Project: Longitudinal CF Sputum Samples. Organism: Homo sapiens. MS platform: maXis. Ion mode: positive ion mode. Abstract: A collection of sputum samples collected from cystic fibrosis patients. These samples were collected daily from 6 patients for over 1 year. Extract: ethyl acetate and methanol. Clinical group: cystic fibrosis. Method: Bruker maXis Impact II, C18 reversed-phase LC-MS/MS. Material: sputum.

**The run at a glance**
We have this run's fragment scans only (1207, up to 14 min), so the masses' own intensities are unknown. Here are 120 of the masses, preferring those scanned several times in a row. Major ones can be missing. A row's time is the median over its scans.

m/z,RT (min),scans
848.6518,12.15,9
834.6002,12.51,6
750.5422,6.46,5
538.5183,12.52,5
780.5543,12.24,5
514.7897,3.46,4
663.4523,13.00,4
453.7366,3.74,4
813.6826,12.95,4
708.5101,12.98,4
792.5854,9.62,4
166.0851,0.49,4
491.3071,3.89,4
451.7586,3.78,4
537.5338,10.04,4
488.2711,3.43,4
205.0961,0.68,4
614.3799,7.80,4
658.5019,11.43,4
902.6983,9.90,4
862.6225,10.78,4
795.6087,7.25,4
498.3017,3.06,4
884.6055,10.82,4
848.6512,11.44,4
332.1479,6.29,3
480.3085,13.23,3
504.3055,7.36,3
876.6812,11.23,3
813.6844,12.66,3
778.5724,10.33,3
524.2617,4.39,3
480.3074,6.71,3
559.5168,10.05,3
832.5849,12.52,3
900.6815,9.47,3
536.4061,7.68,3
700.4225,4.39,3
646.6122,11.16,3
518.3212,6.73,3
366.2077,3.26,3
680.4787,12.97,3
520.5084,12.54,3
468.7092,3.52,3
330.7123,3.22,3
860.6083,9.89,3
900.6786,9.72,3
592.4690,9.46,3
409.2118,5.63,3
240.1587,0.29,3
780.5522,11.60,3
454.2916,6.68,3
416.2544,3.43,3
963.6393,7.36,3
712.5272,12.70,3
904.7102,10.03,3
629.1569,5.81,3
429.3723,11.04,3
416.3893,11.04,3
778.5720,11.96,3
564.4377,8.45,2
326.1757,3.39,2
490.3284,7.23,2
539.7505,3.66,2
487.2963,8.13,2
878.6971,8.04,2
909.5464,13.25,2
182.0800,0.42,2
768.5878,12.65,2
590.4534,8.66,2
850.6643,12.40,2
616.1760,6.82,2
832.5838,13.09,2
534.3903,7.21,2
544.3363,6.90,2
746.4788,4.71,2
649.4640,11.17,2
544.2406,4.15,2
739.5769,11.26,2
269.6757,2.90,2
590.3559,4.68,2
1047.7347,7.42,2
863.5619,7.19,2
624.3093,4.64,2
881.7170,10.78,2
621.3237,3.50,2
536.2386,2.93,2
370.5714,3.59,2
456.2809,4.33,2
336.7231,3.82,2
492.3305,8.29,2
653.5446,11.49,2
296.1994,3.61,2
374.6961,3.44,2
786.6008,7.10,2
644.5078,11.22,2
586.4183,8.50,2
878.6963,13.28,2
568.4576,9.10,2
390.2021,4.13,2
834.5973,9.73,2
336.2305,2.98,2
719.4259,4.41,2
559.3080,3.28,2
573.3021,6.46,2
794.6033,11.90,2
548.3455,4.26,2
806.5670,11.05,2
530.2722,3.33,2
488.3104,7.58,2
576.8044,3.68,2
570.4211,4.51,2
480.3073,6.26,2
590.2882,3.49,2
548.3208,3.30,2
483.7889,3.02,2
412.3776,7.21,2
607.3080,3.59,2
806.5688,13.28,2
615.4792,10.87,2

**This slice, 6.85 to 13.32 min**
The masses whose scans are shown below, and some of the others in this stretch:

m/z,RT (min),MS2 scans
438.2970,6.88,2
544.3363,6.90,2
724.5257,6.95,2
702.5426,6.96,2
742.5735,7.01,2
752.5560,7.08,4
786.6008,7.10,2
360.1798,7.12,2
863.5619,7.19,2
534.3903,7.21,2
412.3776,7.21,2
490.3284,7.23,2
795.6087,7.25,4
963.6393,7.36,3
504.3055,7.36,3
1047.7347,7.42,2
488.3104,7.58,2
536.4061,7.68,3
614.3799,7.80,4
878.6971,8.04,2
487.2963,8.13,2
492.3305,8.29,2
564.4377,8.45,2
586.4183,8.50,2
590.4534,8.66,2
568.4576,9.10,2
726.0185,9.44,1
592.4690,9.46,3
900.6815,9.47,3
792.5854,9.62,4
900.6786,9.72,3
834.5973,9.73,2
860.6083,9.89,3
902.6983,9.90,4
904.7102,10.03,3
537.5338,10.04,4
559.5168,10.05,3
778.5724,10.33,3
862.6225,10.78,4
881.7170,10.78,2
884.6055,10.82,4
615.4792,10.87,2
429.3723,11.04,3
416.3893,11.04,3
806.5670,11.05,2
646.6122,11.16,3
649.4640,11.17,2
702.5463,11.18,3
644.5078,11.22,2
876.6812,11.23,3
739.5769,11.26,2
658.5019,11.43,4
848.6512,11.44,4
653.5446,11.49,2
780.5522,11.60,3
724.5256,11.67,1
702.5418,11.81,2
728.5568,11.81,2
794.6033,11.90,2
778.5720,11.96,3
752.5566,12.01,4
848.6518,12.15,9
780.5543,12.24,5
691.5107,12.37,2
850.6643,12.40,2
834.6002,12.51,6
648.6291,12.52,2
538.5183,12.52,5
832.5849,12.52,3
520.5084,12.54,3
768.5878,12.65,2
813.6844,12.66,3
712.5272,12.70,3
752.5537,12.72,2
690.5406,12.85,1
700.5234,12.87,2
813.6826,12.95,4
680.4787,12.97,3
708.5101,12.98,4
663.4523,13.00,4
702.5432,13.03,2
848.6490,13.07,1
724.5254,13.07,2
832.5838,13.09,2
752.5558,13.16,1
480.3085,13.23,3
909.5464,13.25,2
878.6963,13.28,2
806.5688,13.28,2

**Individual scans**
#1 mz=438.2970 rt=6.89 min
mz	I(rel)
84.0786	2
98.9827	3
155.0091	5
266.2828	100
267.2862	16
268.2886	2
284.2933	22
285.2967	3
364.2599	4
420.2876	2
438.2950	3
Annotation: Lipid LPE O-16:1 (C21H44NO6P, [M+H]+), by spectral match. (ether lysophosphatidylethanolamine).
Annotated peaks: m/z 438.2950 precursor; m/z 266.2828 C18H36N+; m/z 155.0091 C3H8O5P+; m/z 98.9827 H4O4P+

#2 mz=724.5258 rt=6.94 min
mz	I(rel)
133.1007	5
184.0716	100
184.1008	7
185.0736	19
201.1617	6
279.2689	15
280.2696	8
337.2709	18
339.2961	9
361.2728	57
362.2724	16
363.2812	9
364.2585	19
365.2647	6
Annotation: Ion formula C41H75NO7P+; adduct and structure open. Likely class: Glycerophospholipids.
Annotated peaks: m/z 364.2585 C18H39NO4P+; m/z 361.2728 C26H35N+•; m/z 337.2709 C21H37O3+; m/z 201.1617 C15H21+; m/z 133.1007 C10H13+

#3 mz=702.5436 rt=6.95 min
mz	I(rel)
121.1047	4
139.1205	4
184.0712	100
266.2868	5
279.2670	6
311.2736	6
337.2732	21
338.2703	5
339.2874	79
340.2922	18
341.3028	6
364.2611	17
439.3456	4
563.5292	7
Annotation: Ion formula C39H77NO7P+; adduct and structure open. Likely class: Glycerophospholipids.
Annotated peaks: m/z 364.2611 C25H34NO+; m/z 341.3028 C21H41O3+; m/z 339.2874 C21H39O3+; m/z 337.2732 C24H35N+•

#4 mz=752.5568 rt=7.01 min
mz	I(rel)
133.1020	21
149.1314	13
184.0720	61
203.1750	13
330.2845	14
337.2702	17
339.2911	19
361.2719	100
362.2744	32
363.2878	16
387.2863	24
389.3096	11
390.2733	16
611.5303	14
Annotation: Ion formula C43H79NO7P+; adduct and structure open. Likely class: Glycerophospholipids.
Annotated peaks: m/z 390.2733 C20H41NO4P+; m/z 387.2863 C25H39O3+; m/z 363.2878 C26H37N+•; m/z 337.2702 C21H37O3+; m/z 149.1314 C11H17+

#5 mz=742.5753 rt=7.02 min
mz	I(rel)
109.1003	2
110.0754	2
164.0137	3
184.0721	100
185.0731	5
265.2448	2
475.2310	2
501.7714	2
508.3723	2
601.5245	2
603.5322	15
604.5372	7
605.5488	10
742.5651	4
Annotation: Level 3: PC O-34:3 | C42H80NO7P | [M+H]+. Sum composition; the individual chains are not resolved.

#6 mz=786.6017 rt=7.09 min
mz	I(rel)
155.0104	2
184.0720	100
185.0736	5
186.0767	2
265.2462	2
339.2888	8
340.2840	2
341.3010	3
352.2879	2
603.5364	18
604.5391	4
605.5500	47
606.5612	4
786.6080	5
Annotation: Lipid: PC 36:2 (C44H84NO8P, [M+H]+).

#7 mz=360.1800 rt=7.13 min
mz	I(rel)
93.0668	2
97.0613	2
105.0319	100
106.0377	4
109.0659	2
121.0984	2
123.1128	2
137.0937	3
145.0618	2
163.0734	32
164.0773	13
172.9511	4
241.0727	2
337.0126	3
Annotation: Ion formula C20H26NO5+; adduct and structure open. This ion alone may not settle the call.
Annotated peaks: m/z 163.0734 C10H11O2+; m/z 105.0319 C7H5O+

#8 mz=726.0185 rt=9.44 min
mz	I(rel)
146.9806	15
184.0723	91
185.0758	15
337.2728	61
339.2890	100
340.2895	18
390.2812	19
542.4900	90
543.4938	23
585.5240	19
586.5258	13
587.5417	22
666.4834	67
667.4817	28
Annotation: Unassigned.

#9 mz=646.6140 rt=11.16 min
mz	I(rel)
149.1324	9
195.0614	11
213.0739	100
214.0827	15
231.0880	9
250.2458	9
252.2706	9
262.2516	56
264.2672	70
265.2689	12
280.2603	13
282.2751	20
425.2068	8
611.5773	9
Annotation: ceramide; Cer 42:3;O2; C42H79NO3; [M+H]+.
Annotated peaks: m/z 280.2603 C18H34NO+; m/z 264.2672 C18H34N+; m/z 262.2516 C18H32N+

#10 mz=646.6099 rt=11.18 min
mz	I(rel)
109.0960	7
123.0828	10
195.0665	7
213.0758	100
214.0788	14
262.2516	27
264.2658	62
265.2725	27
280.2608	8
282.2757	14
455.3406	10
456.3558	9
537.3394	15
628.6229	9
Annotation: [M+H]+ of Cer 42:3;O2, C42H79NO3 (rule-based lipid annotation).
Annotated peaks: m/z 282.2757 C18H36NO+; m/z 280.2608 C18H34NO+; m/z 264.2658 C18H34N+; m/z 262.2516 C18H32N+

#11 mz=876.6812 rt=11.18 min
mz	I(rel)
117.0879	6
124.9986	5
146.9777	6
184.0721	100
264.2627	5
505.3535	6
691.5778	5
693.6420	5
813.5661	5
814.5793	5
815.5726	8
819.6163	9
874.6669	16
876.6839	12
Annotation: Likely formula C52H94NO7P ([M+H]+, ion C52H95NO7P+). Likely class: Glycerophospholipids.
Annotated peaks: m/z 876.6839 precursor; m/z 819.6163 C49H88O7P+ (C3H7N lost); m/z 124.9986 C2H6O4P+

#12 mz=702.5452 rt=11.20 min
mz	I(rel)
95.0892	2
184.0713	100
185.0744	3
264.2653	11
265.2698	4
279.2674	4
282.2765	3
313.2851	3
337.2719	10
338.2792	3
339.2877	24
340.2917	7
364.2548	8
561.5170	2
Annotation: Ion formula C39H77NO7P+; adduct and structure open. Likely class: Glycerophospholipids.
Annotated peaks: m/z 337.2719 C21H37O3+; m/z 264.2653 C18H34N+

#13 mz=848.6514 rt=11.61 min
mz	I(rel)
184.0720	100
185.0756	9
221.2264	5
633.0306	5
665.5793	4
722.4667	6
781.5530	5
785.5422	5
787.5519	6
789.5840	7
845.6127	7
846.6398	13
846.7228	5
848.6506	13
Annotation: [M+H]+ of PC O-42:6, C50H90NO7P.

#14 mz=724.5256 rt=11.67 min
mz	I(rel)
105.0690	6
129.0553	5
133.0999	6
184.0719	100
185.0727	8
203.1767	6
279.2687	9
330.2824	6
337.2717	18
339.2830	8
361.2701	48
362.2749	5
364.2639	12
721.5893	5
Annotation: Ion formula C41H75NO7P+; adduct and structure open. Likely class: Glycerophospholipids.
Annotated peaks: m/z 361.2701 C23H37O3+; m/z 337.2717 C21H37O3+; m/z 203.1767 C15H23+; m/z 133.0999 C10H13+; m/z 105.0690 C8H9+

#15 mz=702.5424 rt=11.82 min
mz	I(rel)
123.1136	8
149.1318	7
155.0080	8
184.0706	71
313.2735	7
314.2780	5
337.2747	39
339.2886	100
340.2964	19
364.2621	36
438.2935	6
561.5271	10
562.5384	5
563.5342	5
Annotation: Ion formula C39H77NO7P+; adduct and structure open. Likely class: Glycerophospholipids.
Annotated peaks: m/z 563.5342 C37H71O3+; m/z 438.2935 C21H45NO6P+; m/z 340.2964 C24H38N+; m/z 339.2886 C24H37N+•; m/z 155.0080 C3H8O5P+; m/z 149.1318 C11H17+

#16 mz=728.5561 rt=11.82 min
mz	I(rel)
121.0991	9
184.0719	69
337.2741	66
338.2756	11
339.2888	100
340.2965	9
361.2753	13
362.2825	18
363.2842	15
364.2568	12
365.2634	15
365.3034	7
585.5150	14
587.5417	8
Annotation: Ion formula C41H79NO7P+; adduct and structure open. Likely class: Glycerophospholipids.
Annotated peaks: m/z 364.2568 C18H39NO4P+; m/z 340.2965 C24H38N+; m/z 339.2888 C24H37N+•; m/z 337.2741 C24H35N+•

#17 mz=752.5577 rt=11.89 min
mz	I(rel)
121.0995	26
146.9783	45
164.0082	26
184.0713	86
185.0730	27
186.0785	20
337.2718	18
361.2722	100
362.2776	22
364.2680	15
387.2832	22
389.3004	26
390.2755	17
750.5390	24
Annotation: Ion formula C43H79NO7P+; adduct and structure open. Likely class: Glycerophospholipids.
Annotated peaks: m/z 390.2755 C27H36NO+; m/z 389.3004 C25H41O3+; m/z 361.2722 C26H35N+•; m/z 337.2718 C21H37O3+; m/z 121.0995 C9H13+

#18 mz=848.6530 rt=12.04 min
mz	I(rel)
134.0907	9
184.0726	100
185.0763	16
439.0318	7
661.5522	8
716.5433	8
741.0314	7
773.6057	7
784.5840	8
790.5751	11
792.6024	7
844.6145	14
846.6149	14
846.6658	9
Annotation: [M+H]+ of PC O-42:6, C50H90NO7P (rule-based lipid annotation).

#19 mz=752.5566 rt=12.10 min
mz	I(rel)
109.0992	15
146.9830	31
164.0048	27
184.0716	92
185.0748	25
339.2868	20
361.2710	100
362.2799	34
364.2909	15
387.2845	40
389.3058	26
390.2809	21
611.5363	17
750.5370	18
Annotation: Ion formula C43H79NO7P+; adduct and structure open. Likely class: Glycerophospholipids.
Annotated peaks: m/z 611.5363 C41H71O3+; m/z 361.2710 C23H37O3+; m/z 339.2868 C21H39O3+; m/z 146.9830 C4H4O4P+

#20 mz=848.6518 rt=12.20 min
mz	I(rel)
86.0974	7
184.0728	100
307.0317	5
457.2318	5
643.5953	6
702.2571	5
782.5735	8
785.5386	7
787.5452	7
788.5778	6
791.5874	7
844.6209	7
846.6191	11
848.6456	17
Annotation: Lipid: PC O-42:6 (C50H90NO7P, [M+H]+).
Annotated peaks: m/z 848.6456 precursor; m/z 791.5874 C47H84O7P+ (C3H7N lost); m/z 643.5953 C43H79O3+

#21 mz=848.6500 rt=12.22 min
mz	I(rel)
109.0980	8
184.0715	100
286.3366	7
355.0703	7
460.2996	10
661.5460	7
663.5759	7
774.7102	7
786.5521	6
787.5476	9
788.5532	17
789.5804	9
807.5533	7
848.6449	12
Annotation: [M+H]+ of PC O-42:6, C50H90NO7P (rule-based lipid annotation).
Annotated peaks: m/z 848.6449 precursor; m/z 663.5759 C42H80O3P+; m/z 661.5460 C38H78O6P+

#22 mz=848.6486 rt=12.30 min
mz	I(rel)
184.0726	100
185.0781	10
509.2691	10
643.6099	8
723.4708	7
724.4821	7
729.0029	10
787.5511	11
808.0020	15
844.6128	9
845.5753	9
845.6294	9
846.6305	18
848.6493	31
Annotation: Lipid: PC O-42:6 (C50H90NO7P, [M+H]+).

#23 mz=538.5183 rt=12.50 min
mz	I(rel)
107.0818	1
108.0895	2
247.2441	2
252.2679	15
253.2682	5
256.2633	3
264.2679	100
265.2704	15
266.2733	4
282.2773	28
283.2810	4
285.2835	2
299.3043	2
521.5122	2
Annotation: Lipid: Cer 18:1;O2/16:0 (C34H67NO3, [M+H]+).
Annotated peaks: m/z 282.2773 C18H36NO+

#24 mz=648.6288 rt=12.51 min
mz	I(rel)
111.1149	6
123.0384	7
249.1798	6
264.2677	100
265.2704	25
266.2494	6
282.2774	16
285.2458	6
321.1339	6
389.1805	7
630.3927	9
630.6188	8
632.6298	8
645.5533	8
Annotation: [M+H]+ of Cer 18:1;O2/24:1, C42H81NO3 (rule-based lipid annotation).
Annotated peaks: m/z 282.2774 C18H36NO+; m/z 111.1149 C8H15+

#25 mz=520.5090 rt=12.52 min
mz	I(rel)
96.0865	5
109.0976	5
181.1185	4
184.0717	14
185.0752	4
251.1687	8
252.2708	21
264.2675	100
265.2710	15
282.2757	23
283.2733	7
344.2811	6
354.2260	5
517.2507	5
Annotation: [M+H-H2O]+ of Cer 18:1;O2/16:0, C34H67NO3 (rule-based lipid annotation).
Annotated peaks: m/z 282.2757 C18H36NO+

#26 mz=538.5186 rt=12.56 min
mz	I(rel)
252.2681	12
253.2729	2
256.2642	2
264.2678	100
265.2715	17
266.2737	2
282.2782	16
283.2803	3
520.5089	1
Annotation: Level 3: Cer 18:1;O2/16:0 | C34H67NO3 | [M+H]+.

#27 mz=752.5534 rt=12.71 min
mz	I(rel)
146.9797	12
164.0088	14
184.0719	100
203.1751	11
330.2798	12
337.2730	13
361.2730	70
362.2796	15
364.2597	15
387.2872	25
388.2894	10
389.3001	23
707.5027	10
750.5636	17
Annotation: Ion formula C43H79NO7P+; adduct and structure open. Likely class: Glycerophospholipids.
Annotated peaks: m/z 387.2872 C25H39O3+; m/z 364.2597 C25H34NO+; m/z 362.2796 C19H41NO3P+; m/z 361.2730 C26H35N+•; m/z 337.2730 C24H35N+•; m/z 164.0088 C4H7NO4P+

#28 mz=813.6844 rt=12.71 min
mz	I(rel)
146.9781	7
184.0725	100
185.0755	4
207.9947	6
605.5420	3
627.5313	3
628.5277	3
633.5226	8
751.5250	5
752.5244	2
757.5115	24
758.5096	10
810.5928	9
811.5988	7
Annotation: [M+H]+ of SM 42:2;O2, C47H93N2O6P.

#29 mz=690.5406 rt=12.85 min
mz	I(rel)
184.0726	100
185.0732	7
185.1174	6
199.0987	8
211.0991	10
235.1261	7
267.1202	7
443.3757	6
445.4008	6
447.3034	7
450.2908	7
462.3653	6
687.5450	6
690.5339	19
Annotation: ether phosphatidylcholine; PC O-30:1; C38H76NO7P; [M+H]+.
Annotated peaks: m/z 690.5339 precursor; m/z 462.3653 C25H53NO4P+

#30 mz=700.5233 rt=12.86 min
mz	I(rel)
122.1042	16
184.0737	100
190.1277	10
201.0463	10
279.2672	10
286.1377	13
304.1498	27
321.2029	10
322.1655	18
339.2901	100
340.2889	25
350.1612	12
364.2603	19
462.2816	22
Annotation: Best ion formula, uncertain: C39H75NO7P+. Likely class: Glycerophospholipids. This scan alone may not settle the call.
Annotated peaks: m/z 364.2603 C25H34NO+; m/z 350.1612 C19H27O4P+•; m/z 339.2901 C24H37N+•; m/z 322.1655 C18H27O3P+•; m/z 321.2029 C19H29O4+; m/z 304.1498 C10H27NO7P+

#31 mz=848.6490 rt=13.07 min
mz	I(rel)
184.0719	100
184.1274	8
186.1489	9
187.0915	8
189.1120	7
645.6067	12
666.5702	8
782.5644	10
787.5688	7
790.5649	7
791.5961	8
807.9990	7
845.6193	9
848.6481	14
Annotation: Level 3: PC O-42:6 | C50H90NO7P | [M+H]+. Sum composition; the individual chains are not resolved.
Annotated peaks: m/z 848.6481 precursor; m/z 790.5649 C46H81NO7P+ (C4H10 lost)

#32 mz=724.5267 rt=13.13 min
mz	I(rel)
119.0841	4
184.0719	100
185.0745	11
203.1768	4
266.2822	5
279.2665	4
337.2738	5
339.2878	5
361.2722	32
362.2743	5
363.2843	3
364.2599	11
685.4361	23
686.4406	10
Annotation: Ion formula C41H75NO7P+; adduct and structure open. Likely class: Glycerophospholipids.
Annotated peaks: m/z 364.2599 C25H34NO+; m/z 361.2722 C26H35N+•; m/z 266.2822 C18H36N+; m/z 203.1768 C15H23+

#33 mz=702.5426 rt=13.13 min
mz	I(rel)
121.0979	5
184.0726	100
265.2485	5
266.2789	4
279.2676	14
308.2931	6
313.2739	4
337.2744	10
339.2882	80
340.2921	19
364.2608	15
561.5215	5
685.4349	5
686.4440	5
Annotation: Ion formula C39H77NO7P+; adduct and structure open. Likely class: Glycerophospholipids.
Annotated peaks: m/z 364.2608 C25H34NO+; m/z 339.2882 C24H37N+•; m/z 308.2931 C20H38NO+

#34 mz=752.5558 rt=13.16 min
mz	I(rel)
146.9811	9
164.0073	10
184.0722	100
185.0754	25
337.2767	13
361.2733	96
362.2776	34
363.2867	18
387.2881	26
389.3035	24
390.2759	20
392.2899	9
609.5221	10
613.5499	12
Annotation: Ion formula C43H79NO7P+; adduct and structure open. Likely class: Glycerophospholipids.
Annotated peaks: m/z 613.5499 C41H73O3+; m/z 392.2899 C20H43NO4P+; m/z 390.2759 C27H36NO+; m/z 389.3035 C28H39N+•; m/z 387.2881 C28H37N+•; m/z 363.2867 C23H39O3+; m/z 361.2733 C26H35N+•

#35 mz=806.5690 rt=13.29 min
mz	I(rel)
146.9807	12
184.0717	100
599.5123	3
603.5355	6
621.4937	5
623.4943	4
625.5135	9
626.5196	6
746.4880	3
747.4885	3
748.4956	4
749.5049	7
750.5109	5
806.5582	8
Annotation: Likely formula C46H80NO8P ([M+H]+, ion C46H81NO8P+). Likely class: Glycerophospholipids.
Annotated peaks: m/z 806.5582 precursor; m/z 749.5049 C43H74O8P+ (C3H7N lost); m/z 626.5196 C37H73NO4P+; m/z 625.5135 C41H69O4+; m/z 621.4937 C38H70O4P+

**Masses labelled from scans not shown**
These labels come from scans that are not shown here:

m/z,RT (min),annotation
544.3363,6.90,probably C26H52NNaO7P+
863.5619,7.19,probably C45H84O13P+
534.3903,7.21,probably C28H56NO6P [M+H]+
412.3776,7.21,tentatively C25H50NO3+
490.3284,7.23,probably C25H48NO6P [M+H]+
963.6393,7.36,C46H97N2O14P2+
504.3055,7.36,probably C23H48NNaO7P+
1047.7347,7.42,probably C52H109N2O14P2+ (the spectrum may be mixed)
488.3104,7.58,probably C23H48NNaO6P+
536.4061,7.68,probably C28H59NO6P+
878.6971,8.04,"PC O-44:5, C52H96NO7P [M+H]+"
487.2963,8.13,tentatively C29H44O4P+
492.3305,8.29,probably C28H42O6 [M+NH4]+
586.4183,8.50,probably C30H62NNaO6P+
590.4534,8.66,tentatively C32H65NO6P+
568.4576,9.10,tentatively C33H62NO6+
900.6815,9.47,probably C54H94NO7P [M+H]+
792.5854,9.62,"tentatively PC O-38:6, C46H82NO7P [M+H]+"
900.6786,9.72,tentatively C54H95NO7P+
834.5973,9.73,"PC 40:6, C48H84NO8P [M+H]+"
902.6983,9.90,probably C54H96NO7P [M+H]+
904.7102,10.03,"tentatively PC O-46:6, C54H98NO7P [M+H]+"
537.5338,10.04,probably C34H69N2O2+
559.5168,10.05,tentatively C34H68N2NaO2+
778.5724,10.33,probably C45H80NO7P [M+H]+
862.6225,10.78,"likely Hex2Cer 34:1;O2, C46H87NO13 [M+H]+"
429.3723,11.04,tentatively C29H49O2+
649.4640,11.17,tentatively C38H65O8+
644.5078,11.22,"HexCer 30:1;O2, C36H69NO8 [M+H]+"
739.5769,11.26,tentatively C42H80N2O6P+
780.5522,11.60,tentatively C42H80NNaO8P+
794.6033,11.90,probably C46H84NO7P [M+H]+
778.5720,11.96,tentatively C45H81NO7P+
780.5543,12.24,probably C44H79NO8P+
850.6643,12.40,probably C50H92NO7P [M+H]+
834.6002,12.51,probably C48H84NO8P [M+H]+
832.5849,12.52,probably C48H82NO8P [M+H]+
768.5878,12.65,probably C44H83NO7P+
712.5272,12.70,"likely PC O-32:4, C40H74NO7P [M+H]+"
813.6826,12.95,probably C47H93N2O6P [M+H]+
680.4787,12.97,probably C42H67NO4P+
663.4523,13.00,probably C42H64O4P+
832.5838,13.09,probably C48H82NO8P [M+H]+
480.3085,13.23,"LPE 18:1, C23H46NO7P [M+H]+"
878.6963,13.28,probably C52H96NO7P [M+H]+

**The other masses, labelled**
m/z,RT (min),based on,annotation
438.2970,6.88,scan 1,"putatively LPE O-16:1, C21H44NO6P [M+H]+"
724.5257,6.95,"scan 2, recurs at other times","C41H75NO7P+ (perhaps background, or a peak's tail)"
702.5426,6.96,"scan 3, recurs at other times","C39H77NO7P+ (perhaps background, or a peak's tail)"
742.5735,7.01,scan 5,"PC O-34:3, C42H80NO7P [M+H]+"
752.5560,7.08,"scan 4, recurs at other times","C43H79NO7P+ (perhaps background, or a peak's tail)"
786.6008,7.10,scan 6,"PC 36:2, C44H84NO8P [M+H]+"
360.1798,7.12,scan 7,probably C20H26NO5+
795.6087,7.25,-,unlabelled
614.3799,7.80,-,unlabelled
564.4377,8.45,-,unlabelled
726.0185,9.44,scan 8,unlabelled
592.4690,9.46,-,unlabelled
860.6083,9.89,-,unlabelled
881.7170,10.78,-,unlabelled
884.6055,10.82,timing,probably [M+Na]+ of the molecule that gives 862.6225 (likely Hex2Cer 34:1;O2)
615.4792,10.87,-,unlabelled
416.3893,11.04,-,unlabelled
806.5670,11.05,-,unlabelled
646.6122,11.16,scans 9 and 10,"Cer 42:3;O2, C42H79NO3 [M+H]+"
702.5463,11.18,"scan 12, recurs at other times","C39H77NO7P+ (perhaps background, or a peak's tail)"
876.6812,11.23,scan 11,probably C52H94NO7P [M+H]+
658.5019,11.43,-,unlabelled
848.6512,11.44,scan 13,"PC O-42:6, C50H90NO7P [M+H]+"
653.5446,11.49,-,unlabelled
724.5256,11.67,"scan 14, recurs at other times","C41H75NO7P+ (perhaps background, or a peak's tail)"
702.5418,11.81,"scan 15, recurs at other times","C39H77NO7P+ (perhaps background, or a peak's tail)"
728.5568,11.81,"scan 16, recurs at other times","C41H79NO7P+ (perhaps background, or a peak's tail)"
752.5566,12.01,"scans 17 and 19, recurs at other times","C43H79NO7P+ (perhaps background, or a peak's tail)"
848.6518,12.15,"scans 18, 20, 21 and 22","PC O-42:6, C50H90NO7P [M+H]+"
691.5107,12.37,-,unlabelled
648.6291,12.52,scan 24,"Cer 18:1;O2/24:1, C42H81NO3 [M+H]+"
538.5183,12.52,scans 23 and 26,"Cer 18:1;O2/16:0, C34H67NO3 [M+H]+"
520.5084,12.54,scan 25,"Cer 18:1;O2/16:0, C34H67NO3 [M+H-H2O]+"
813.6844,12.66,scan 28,"SM 42:2;O2, C47H93N2O6P [M+H]+"
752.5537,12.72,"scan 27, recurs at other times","C43H79NO7P+ (perhaps background, or a peak's tail)"
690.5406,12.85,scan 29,"PC O-30:1, C38H76NO7P [M+H]+"
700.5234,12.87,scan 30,tentatively C39H75NO7P+
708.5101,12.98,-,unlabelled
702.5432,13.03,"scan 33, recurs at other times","C39H77NO7P+ (perhaps background, or a peak's tail)"
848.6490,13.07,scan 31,"PC O-42:6, C50H90NO7P [M+H]+"
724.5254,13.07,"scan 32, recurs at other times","C41H75NO7P+ (perhaps background, or a peak's tail)"
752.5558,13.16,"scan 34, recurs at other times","C43H79NO7P+ (perhaps background, or a peak's tail)"
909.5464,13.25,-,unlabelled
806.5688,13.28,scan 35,probably C46H80NO8P [M+H]+

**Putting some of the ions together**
- At 10.78 min, 2 masses probably come from one molecule, likely Hex2Cer 34:1;O2 (C46H87NO13): 862.6225 [M+H]+ and 884.6055 [M+Na]+.